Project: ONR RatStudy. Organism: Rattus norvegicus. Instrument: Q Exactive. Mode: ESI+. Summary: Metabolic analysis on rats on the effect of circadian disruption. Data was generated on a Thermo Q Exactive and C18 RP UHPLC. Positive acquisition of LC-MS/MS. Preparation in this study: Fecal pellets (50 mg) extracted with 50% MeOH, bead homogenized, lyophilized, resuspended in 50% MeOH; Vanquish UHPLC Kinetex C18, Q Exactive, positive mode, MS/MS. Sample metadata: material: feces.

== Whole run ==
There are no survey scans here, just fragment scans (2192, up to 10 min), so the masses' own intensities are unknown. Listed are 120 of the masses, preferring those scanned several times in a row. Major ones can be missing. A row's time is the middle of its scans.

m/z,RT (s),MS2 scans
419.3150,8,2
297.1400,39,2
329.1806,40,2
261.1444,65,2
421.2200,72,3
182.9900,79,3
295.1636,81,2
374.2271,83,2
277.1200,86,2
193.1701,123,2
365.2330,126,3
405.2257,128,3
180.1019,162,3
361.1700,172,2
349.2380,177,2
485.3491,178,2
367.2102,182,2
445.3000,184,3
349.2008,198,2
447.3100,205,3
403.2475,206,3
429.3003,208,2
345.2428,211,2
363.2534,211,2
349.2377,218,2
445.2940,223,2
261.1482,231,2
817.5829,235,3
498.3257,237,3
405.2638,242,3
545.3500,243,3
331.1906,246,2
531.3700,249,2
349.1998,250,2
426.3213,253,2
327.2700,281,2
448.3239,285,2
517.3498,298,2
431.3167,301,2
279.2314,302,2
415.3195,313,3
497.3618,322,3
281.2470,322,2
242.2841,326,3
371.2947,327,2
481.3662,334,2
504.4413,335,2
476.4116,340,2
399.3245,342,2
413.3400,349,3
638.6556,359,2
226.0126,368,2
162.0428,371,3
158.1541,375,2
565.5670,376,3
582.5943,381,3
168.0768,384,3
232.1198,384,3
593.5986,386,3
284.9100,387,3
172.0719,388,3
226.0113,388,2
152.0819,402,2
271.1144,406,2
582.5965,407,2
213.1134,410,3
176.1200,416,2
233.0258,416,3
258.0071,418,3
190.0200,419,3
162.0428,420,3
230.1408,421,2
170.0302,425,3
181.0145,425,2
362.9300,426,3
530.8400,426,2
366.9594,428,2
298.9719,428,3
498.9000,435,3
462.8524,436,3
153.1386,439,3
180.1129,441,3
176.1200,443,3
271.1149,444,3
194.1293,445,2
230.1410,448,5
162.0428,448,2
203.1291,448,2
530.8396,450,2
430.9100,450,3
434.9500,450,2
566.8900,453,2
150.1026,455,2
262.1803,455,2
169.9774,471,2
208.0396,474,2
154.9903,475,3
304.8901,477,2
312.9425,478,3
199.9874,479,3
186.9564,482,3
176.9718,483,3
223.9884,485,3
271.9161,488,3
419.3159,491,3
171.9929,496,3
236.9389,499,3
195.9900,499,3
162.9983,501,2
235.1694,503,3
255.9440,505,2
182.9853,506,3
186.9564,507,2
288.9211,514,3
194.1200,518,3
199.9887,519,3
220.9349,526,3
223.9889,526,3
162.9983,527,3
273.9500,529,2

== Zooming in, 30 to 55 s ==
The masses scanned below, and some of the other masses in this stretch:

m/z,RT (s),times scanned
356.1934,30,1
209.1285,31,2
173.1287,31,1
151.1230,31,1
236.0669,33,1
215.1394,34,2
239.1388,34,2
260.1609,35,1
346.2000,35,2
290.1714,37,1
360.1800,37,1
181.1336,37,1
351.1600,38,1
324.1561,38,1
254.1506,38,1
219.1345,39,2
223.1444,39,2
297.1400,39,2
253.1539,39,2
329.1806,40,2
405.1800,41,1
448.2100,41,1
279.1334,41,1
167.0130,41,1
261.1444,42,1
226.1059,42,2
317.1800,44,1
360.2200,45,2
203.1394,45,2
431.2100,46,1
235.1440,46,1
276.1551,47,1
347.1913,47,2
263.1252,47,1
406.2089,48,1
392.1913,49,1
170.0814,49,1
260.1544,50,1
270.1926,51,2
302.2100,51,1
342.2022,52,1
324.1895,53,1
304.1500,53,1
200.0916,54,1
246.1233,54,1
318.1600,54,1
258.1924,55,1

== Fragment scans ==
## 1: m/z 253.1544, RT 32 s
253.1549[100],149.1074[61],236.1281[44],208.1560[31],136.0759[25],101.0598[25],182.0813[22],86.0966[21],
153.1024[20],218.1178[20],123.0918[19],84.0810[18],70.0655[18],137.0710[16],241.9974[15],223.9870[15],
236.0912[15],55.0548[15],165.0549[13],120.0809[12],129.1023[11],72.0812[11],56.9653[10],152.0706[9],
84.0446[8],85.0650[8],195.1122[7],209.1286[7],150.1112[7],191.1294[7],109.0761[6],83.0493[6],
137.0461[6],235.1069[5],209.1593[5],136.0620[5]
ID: Ion formula probably C13H21N2O3+.
Assigned peaks:
55.0548 C4H7+
70.0655 C4H8N+
72.0812 C4H10N+
83.0493 C5H7O+
84.0446 C4H6NO+
84.0810 C5H10N+
85.0650 C5H9O+
86.0966 C5H12N+
101.0598 C5H9O2+
109.0761 C6H9N2+
120.0809 C8H10N+
123.0918 C7H11N2+
129.1023 C6H13N2O+
136.0759 C8H10NO+
137.0710 C7H9N2O+
149.1074 C9H13N2+
152.0706 C8H10NO2+
153.1024 C8H13N2O+
165.0549 C9H9O3+ loss of C4H12N2
182.0813 C9H12NO3+ loss of C4H9N
191.1294 C12H17NO+•
195.1122 C10H15N2O2+ loss of C3H6O
208.1560 C12H20N2O+•
209.1286 C11H17N2O2+ loss of C2H4O
218.1178 C13H16NO2+ loss of H2O + NH3
236.1281 C13H18NO3+ loss of NH3
253.1549 C13H21N2O3+ precursor

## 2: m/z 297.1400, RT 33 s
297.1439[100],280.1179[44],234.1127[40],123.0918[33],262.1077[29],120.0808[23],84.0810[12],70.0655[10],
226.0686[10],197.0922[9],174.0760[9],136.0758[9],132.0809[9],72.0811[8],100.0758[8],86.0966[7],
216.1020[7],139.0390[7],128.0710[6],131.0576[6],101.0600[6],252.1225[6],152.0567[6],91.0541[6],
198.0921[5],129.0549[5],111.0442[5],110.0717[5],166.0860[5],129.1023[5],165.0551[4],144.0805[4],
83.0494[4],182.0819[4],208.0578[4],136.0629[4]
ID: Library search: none. No formula scored well. By mass alone: 144.0805 C10H10N+, 132.0809 C9H10N+, 123.0918 C7H11N2+, 120.0808 C8H10N+, 91.0541 C7H7+, 86.0966 C5H12N+, 84.0810 C5H10N+, 72.0811 C4H10N+, 70.0655 C4H8N+.

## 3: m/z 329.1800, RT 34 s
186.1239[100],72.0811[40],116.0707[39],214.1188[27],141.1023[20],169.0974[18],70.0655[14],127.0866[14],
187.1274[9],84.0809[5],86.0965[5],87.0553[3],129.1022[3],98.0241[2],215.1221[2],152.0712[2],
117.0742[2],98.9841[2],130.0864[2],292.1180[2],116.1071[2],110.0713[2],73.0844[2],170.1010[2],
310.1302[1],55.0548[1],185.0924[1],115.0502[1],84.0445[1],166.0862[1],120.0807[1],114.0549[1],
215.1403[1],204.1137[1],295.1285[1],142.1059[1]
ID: Tentatively Asn-Val-Pro, CC(C)C(NC(=O)C(N)CC(N)=O)C(=O)N1CCCC1C(=O)O or a related isomer (C14H24N4O5, [M+H]+). Class: Carboxylic acids and derivatives.
Assigned peaks:
70.0655 C4H8N+
72.0811 C4H10N+
84.0809 C5H10N+
86.0965 C5H12N+
116.0707 C5H10NO2+
127.0866 C6H11N2O+
141.1023 C7H13N2O+
169.0974 C8H13N2O2+
186.1239 C8H16N3O2+
214.1188 C9H16N3O3+

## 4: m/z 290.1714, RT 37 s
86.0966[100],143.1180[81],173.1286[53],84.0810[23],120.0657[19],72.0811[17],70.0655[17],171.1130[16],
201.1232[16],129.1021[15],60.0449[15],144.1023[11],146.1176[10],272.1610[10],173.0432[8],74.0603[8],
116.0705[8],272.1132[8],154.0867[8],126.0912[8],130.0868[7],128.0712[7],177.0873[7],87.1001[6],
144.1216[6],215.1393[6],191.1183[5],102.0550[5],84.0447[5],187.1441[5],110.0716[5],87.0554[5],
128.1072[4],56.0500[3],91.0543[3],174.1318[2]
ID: Ion C12H24N3O5+, likely [M+H]+ of C12H23N3O5; structure open.
Chance of each structure for C12H23N3O5 [M+H]+:
Gly-Thr-Ile, CCC(C)C(NC(=O)C(NC(=O)CN)C(C)O)C(=O)O, p=0.08
Ser-Ala-Ile, CCC(C)C(NC(=O)C(C)NC(=O)C(N)CO)C(=O)O, p=0.04
Gly-Ile-Thr, CCC(C)C(NC(=O)CN)C(=O)NC(C(=O)O)C(C)O, p=0.04
something else, p=0.84
Assigned peaks:
60.0449 C2H6NO+
70.0655 C4H8N+
72.0811 C4H10N+
74.0603 C3H8NO+
84.0447 C4H6NO+
84.0810 C5H10N+
86.0966 C5H12N+
87.0554 C3H7N2O+
102.0550 C4H8NO2+
110.0716 C5H8N3+
116.0705 C5H10NO2+
120.0657 C4H10NO3+
126.0912 C7H12NO+
128.0712 C6H10NO2+
128.1072 C7H14NO+
129.1021 C6H13N2O+
130.0868 C6H12NO2+
143.1180 C7H15N2O+
144.1023 C7H14NO2+
146.1176 C7H16NO2+
154.0867 C8H12NO2+
171.1130 C8H15N2O2+
173.1286 C8H17N2O2+
177.0873 C6H13N2O4+
187.1441 C9H19N2O2+
191.1183 C11H15N2O+
201.1232 C9H17N2O3+ loss of C3H7NO2
215.1393 C10H19N2O3+ loss of C2H5NO2
272.1610 C12H22N3O4+ loss of H2O

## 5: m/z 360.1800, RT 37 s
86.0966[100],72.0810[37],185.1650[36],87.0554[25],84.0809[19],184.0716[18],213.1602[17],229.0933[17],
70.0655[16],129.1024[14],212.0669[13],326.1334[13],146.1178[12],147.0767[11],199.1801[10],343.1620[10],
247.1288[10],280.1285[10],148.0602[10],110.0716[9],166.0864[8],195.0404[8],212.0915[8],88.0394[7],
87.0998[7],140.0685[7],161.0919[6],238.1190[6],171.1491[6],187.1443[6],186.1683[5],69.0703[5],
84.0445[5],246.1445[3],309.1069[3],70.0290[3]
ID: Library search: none. No formula scored well. By mass alone: 161.0919 C6H13N2O3+, 88.0394 C3H6NO2+, 87.0554 C3H7N2O+, 86.0966 C5H12N+, 84.0809 C5H10N+, 72.0810 C4H10N+, 70.0655 C4H8N+.

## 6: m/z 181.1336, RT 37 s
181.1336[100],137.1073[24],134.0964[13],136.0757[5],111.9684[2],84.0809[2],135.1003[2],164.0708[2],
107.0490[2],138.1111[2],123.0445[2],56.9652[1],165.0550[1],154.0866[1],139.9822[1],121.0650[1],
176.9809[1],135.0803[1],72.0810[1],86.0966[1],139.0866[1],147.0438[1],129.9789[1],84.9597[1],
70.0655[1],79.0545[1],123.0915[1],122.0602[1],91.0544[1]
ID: Ion formula probably C10H17N2O+.
Assigned peaks:
72.0810 C4H10N+
84.0809 C5H10N+ loss of C5H7NO
107.0490 C7H7O+ loss of C3H10N2
121.0650 C8H9O+ loss of C2H8N2
134.0964 C9H12N+ loss of CH5NO
135.0803 C9H11O+ loss of CH6N2
136.0757 C8H10NO+ loss of C2H7N
137.1073 C8H13N2+ loss of C2H4O
181.1336 C10H17N2O+ precursor

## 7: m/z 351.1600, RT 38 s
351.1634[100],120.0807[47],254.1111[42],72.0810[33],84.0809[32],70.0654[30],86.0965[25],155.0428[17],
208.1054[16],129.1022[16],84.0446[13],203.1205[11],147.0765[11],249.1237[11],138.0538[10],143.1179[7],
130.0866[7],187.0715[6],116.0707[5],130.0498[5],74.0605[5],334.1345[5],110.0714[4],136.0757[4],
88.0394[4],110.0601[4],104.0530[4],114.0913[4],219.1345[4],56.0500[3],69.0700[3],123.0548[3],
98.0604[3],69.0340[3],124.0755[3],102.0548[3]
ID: Comes out with scan 3, and together they fit one molecule, C14H24N4O5, as [M+H]+ there and [M+Na]+ here. From this scan alone: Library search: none. No formula scored well. By mass alone: 130.0498 C5H8NO3+, 120.0807 C8H10N+, 116.0707 C5H10NO2+, 102.0548 C4H8NO2+, 88.0394 C3H6NO2+, 86.0965 C5H12N+, 84.0809 C5H10N+, 84.0446 C4H6NO+, 74.0605 C3H8NO+, 72.0810 C4H10N+, 70.0654 C4H8N+, 69.0700 C5H9+, 69.0340 C4H5O+, 56.0500 C3H6N+.

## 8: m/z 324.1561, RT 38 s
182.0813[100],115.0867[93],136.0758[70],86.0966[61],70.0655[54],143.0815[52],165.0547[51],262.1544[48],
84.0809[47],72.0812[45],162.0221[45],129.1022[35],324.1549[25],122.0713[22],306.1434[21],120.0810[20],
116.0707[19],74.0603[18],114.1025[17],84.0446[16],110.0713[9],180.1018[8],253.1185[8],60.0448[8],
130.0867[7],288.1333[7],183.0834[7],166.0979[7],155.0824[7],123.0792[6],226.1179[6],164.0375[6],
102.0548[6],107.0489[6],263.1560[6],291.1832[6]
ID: Tentatively Ala-Ala-Tyr, CC(N)C(=O)NC(C)C(=O)NC(Cc1ccc(O)cc1)C(=O)O or a related isomer (C15H21N3O5, [M+H]+).
Assigned peaks:
60.0448 C2H6NO+
70.0655 C4H8N+
72.0812 C4H10N+
74.0603 C3H8NO+
84.0446 C4H6NO+
84.0809 C5H10N+
86.0966 C5H12N+
102.0548 C4H8NO2+
107.0489 C7H7O+
110.0713 C5H8N3+
114.1025 C5H12N3+
115.0867 C5H11N2O+
116.0707 C5H10NO2+
120.0810 C8H10N+
122.0713 C6H8N3+
129.1022 C6H13N2O+
130.0867 C6H12NO2+
136.0758 C8H10NO+
143.0815 C6H11N2O2+
155.0824 C7H11N2O2+
165.0547 C9H9O3+
166.0979 C8H12N3O+
180.1018 C10H14NO2+
182.0813 C9H12NO3+
226.1179 C10H16N3O3+ loss of C5H6O2
253.1185 C12H17N2O4+ loss of C3H5NO
262.1544 C14H20N3O2+ loss of CH2O3
288.1333 C15H18N3O3+ loss of 2 H2O
306.1434 C15H20N3O4+ loss of H2O
324.1549 C15H22N3O5+ precursor

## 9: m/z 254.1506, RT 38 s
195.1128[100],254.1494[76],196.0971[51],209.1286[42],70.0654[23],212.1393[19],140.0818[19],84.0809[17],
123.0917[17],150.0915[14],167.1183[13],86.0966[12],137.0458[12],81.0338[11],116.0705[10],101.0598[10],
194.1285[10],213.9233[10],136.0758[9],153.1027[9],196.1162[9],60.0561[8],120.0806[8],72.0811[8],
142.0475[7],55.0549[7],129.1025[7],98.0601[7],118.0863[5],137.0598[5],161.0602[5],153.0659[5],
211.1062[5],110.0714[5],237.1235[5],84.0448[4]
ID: Ion C12H20N3O3+, likely [M+H]+ of C12H19N3O3; structure open. This scan alone may not settle the call.
Assigned peaks:
55.0549 C4H7+
70.0654 C4H8N+
72.0811 C4H10N+
81.0338 C5H5O+
84.0448 C4H6NO+
84.0809 C5H10N+
86.0966 C5H12N+
98.0601 C5H8NO+
101.0598 C5H9O2+
110.0714 C5H8N3+
116.0705 C5H10NO2+
118.0863 C5H12NO2+
120.0806 C8H10N+
123.0917 C7H11N2+
129.1025 C6H13N2O+
136.0758 C8H10NO+
137.0598 C8H9O2+
140.0818 C6H10N3O+
150.0915 C9H12NO+
153.0659 C7H9N2O2+
153.1027 C8H13N2O+
161.0602 C10H9O2+
167.1183 C9H15N2O+ loss of C3H5NO2
194.1285 C10H16N3O+ loss of C2H4O2
195.1128 C10H15N2O2+ loss of C2H5NO
196.0971 C10H14NO3+ loss of C2H6N2
209.1286 C11H17N2O2+ loss of CH3NO
212.1393 C10H18N3O2+ loss of C2H2O
237.1235 C12H17N2O3+ loss of NH3
254.1494 C12H20N3O3+ precursor

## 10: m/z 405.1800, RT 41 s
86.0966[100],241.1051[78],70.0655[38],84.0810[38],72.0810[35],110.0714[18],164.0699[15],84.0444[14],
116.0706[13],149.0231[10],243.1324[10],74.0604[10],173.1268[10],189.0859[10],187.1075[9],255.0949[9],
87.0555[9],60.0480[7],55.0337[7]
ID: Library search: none. Ranked ion formulas (unconfirmed): C16H29N4O6S+, score 0.08. By mass alone: 116.0706 C5H10NO2+, 87.0555 C3H7N2O+, 86.0966 C5H12N+, 84.0810 C5H10N+, 84.0444 C4H6NO+, 74.0604 C3H8NO+, 72.0810 C4H10N+, 70.0655 C4H8N+.

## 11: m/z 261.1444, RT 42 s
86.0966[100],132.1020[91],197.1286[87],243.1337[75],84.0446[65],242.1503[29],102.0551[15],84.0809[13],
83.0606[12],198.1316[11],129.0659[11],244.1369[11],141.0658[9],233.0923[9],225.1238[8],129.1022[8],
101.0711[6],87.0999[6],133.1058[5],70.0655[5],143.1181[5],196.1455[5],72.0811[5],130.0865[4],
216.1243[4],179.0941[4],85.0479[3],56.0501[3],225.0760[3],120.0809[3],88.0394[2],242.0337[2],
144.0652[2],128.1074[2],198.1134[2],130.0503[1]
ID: Ion C11H21N2O5+, likely [M+H]+ of C11H20N2O5; structure open. Class: Carboxylic acids and derivatives.
Chance of each structure for C11H20N2O5 [M+H]+:
glutamylisoleucine, CCC(C)C(NC(=O)C(N)CCC(=O)O)C(=O)O, p=0.43
Glu-Leu, CC(C)CC(NC(=O)C(N)CCC(=O)O)C(=O)O, p=0.03
gamma-Glu-Ile, CCC(C)C(NC(=O)CCC(N)C(=O)O)C(=O)O, p=0.03
something else, p=0.51
Assigned peaks:
70.0655 C4H8N+
72.0811 C4H10N+
83.0606 C4H7N2+
84.0446 C4H6NO+
84.0809 C5H10N+
86.0966 C5H12N+
101.0711 C4H9N2O+
102.0551 C4H8NO2+
129.0659 C5H9N2O2+
129.1022 C6H13N2O+
130.0865 C6H12NO2+
132.1020 C6H14NO2+
141.0658 C6H9N2O2+
143.1181 C7H15N2O+
197.1286 C10H17N2O2+ loss of CH2O2 + H2O
216.1243 C10H18NO4+ loss of CH3NO
225.1238 C11H17N2O3+ loss of 2 H2O
243.1337 C11H19N2O4+ loss of H2O

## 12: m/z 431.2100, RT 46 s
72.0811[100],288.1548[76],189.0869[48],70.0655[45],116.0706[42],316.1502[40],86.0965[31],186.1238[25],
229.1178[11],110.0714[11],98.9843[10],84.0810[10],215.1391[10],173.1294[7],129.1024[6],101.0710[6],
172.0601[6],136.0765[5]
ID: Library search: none. No formula scored well. By mass alone: 136.0765 C8H10NO+, 116.0706 C5H10NO2+, 101.0710 C4H9N2O+, 86.0965 C5H12N+, 84.0810 C5H10N+, 72.0811 C4H10N+, 70.0655 C4H8N+.

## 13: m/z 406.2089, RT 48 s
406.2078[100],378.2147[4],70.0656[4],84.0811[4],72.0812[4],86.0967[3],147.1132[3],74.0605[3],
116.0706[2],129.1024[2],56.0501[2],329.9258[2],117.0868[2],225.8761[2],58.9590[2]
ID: Ion formula probably C19H28N5O5+. This ion alone may not settle the call.
Assigned peaks:
56.0501 C3H6N+
70.0656 C4H8N+
72.0812 C4H10N+
74.0605 C3H8NO+
84.0811 C5H10N+
86.0967 C5H12N+
116.0706 C5H10NO2+
129.1024 C6H13N2O+
147.1132 C6H15N2O2+
378.2147 C18H28N5O4+ loss of CO
406.2078 C19H28N5O5+ precursor

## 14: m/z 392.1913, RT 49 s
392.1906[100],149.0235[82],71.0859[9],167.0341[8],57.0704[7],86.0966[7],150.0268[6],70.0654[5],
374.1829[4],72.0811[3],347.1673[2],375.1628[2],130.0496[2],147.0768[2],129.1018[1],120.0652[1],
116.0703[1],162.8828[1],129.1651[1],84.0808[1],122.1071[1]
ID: Ion formula probably C17H30NO9+.
Assigned peaks:
57.0704 C4H9+
71.0859 C5H11+
149.0235 C8H5O3+
167.0341 C8H7O4+
374.1829 C17H28NO8+ loss of H2O
392.1906 C17H30NO9+ precursor

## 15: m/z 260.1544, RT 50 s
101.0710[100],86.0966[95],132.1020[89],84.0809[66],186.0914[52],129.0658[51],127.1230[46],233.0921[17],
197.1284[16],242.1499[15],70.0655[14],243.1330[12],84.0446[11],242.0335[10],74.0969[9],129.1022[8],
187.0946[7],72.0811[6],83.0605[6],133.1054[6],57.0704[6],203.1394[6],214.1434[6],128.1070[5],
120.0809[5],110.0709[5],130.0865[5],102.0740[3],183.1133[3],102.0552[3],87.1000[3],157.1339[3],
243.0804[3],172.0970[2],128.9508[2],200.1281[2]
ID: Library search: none. No formula scored well. By mass alone: 127.1230 C7H15N2+, 101.0710 C4H9N2O+, 86.0966 C5H12N+, 84.0809 C5H10N+, 84.0446 C4H6NO+, 83.0605 C4H7N2+, 74.0969 C4H12N+, 72.0811 C4H10N+, 70.0655 C4H8N+, 57.0704 C4H9+.

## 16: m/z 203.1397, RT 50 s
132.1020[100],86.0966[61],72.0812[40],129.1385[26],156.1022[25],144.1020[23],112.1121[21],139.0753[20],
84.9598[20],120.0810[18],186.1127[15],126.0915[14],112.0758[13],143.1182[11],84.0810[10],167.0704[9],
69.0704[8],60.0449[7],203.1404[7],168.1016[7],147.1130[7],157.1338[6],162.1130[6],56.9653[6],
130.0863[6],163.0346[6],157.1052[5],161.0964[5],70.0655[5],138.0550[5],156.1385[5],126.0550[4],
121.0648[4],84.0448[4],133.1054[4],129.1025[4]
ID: The ion is C9H19N2O3+.
Assigned peaks:
60.0449 C2H6NO+
69.0704 C5H9+
70.0655 C4H8N+
72.0812 C4H10N+
84.0448 C4H6NO+
84.0810 C5H10N+
86.0966 C5H12N+
112.0758 C6H10NO+ loss of C3H9NO2
112.1121 C7H14N+ loss of C2H5NO3
120.0810 C8H10N+
121.0648 C8H9O+
126.0550 C6H8NO2+
126.0915 C7H12NO+ loss of C2H7NO2
129.1025 C6H13N2O+ loss of C3H6O2
129.1385 C7H17N2+ loss of C2H2O3
130.0863 C6H12NO2+ loss of C3H7NO
132.1020 C6H14NO2+ loss of C3H5NO
139.0753 C8H11O2+
143.1182 C7H15N2O+ loss of C2H4O2
144.1020 C7H14NO2+ loss of C2H5NO
147.1130 C6H15N2O2+ loss of C3H4O
156.1022 C8H14NO2+ loss of CH5NO
157.1338 C8H17N2O+ loss of CH2O2
162.1130 C7H16NO3+ loss of C2H3N
168.1016 C9H14NO2+ loss of H2O + NH3
186.1127 C9H16NO3+ loss of NH3
203.1404 C9H19N2O3+ precursor

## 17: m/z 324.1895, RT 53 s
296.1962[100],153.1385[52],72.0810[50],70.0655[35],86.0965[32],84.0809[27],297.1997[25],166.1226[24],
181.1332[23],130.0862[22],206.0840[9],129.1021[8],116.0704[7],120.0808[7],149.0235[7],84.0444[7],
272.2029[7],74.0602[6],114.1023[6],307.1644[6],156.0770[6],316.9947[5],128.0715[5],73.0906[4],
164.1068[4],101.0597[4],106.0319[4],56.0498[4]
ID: Ion C14H27N3NaO4+, likely [M+Na]+ of C14H27N3O4; structure open. This ion alone may not settle the call.
Assigned peaks:
70.0655 C4H8N+
72.0810 C4H10N+
74.0602 C3H8NO+
84.0444 C4H6NO+
84.0809 C5H10N+
86.0965 C5H12N+
101.0597 C5H9O2+
114.1023 C5H12N3+
116.0704 C5H10NO2+
120.0808 C8H10N+
128.0715 C6H10NO2+
129.1021 C6H13N2O+
130.0862 C6H12NO2+
149.0235 C8H5O3+
153.1385 C9H17N2+
156.0770 C6H10N3O2+
164.1068 C10H14NO+
166.1226 C10H16NO+
181.1332 C10H17N2O+
296.1962 C13H27N3NaO3+ loss of CO
307.1644 C14H24N2NaO4+ loss of NH3

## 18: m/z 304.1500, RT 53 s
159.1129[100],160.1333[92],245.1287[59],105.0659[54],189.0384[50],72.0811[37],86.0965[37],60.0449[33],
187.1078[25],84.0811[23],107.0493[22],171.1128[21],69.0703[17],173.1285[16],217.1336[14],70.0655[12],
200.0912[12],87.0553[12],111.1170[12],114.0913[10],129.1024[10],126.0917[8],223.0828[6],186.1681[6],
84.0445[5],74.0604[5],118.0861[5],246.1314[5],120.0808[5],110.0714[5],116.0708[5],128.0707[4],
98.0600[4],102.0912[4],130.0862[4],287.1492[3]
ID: Ion C12H22N3O6+, likely [M+H]+ of C12H21N3O6; structure open. This scan alone may not settle the call.
Chance of each structure for C12H21N3O6 [M+H]+:
Gly-Asp-Ile, CCC(C)C(NC(=O)C(CC(=O)O)NC(=O)CN)C(=O)O, p=0.11
Gly-Asp-Leu, CC(C)CC(NC(=O)C(CC(=O)O)NC(=O)CN)C(=O)O, p=0.05
Asp-Gly-Leu, CC(C)CC(NC(=O)CNC(=O)C(N)CC(=O)O)C(=O)O, p=0.03
something else, p=0.81
Assigned peaks:
60.0449 C2H6NO+
69.0703 C5H9+
70.0655 C4H8N+
72.0811 C4H10N+
74.0604 C3H8NO+
84.0445 C4H6NO+
84.0811 C5H10N+
86.0965 C5H12N+
87.0553 C3H7N2O+
105.0659 C3H9N2O2+
107.0493 C7H7O+
110.0714 C5H8N3+
111.1170 C8H15+
114.0913 C6H12NO+
116.0708 C5H10NO2+
118.0861 C5H12NO2+
120.0808 C8H10N+
126.0917 C7H12NO+
129.1024 C6H13N2O+
159.1129 C7H15N2O2+
160.1333 C8H18NO2+
171.1128 C8H15N2O2+
173.1285 C8H17N2O2+
187.1078 C8H15N2O3+
200.0912 C9H14NO4+

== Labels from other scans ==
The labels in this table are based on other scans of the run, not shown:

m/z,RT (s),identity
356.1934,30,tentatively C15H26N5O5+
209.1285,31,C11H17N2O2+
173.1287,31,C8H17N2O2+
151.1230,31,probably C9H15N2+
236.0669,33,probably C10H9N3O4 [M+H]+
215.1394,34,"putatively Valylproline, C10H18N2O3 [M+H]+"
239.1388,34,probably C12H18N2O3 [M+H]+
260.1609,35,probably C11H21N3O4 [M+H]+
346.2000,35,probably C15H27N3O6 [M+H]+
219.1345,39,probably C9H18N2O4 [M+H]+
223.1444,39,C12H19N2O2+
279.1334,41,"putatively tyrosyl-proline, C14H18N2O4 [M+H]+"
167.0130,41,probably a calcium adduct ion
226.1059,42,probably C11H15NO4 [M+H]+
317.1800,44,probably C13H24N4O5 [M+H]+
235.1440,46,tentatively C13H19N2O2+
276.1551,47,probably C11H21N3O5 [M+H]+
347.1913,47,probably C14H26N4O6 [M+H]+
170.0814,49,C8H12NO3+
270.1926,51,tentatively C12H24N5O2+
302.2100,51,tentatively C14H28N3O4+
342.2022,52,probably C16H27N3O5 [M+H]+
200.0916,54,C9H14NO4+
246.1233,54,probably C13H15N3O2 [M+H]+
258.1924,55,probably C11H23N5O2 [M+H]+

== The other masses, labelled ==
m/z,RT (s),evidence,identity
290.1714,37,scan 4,probably C12H23N3O5 [M+H]+
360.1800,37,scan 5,not assigned
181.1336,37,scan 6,tentatively C10H17N2O+
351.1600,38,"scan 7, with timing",probably [M+Na]+ of the molecule that gives 329.1806 (tentatively Asn-Val-Pro or an isomer)
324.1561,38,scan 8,"tentatively Ala-Ala-Tyr or an isomer, C15H21N3O5 [M+H]+"
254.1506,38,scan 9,probably C12H19N3O3 [M+H]+
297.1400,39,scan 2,not assigned
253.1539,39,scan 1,tentatively C13H21N2O3+
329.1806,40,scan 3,"tentatively Asn-Val-Pro or an isomer, C14H24N4O5 [M+H]+"
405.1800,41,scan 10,not assigned
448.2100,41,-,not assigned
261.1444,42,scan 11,probably C11H20N2O5 [M+H]+
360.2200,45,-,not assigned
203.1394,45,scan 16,C9H19N2O3+
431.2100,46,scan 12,not assigned
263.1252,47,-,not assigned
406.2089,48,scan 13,tentatively C19H28N5O5+
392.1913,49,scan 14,tentatively C17H30NO9+
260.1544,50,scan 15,not assigned
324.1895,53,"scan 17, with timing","probably C14H27N3O4 [M+Na]+, though it may just be [M+H-H2O]+ of the molecule that gives 342.2022 (C16H27N3O5)"
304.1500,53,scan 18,probably C12H21N3O6 [M+H]+
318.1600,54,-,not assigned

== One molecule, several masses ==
- At 40 s, 2 masses probably come from one molecule, tentatively Asn-Val-Pro or an isomer (C14H24N4O5): 329.1806 [M+H]+ and 351.1600 [M+Na]+.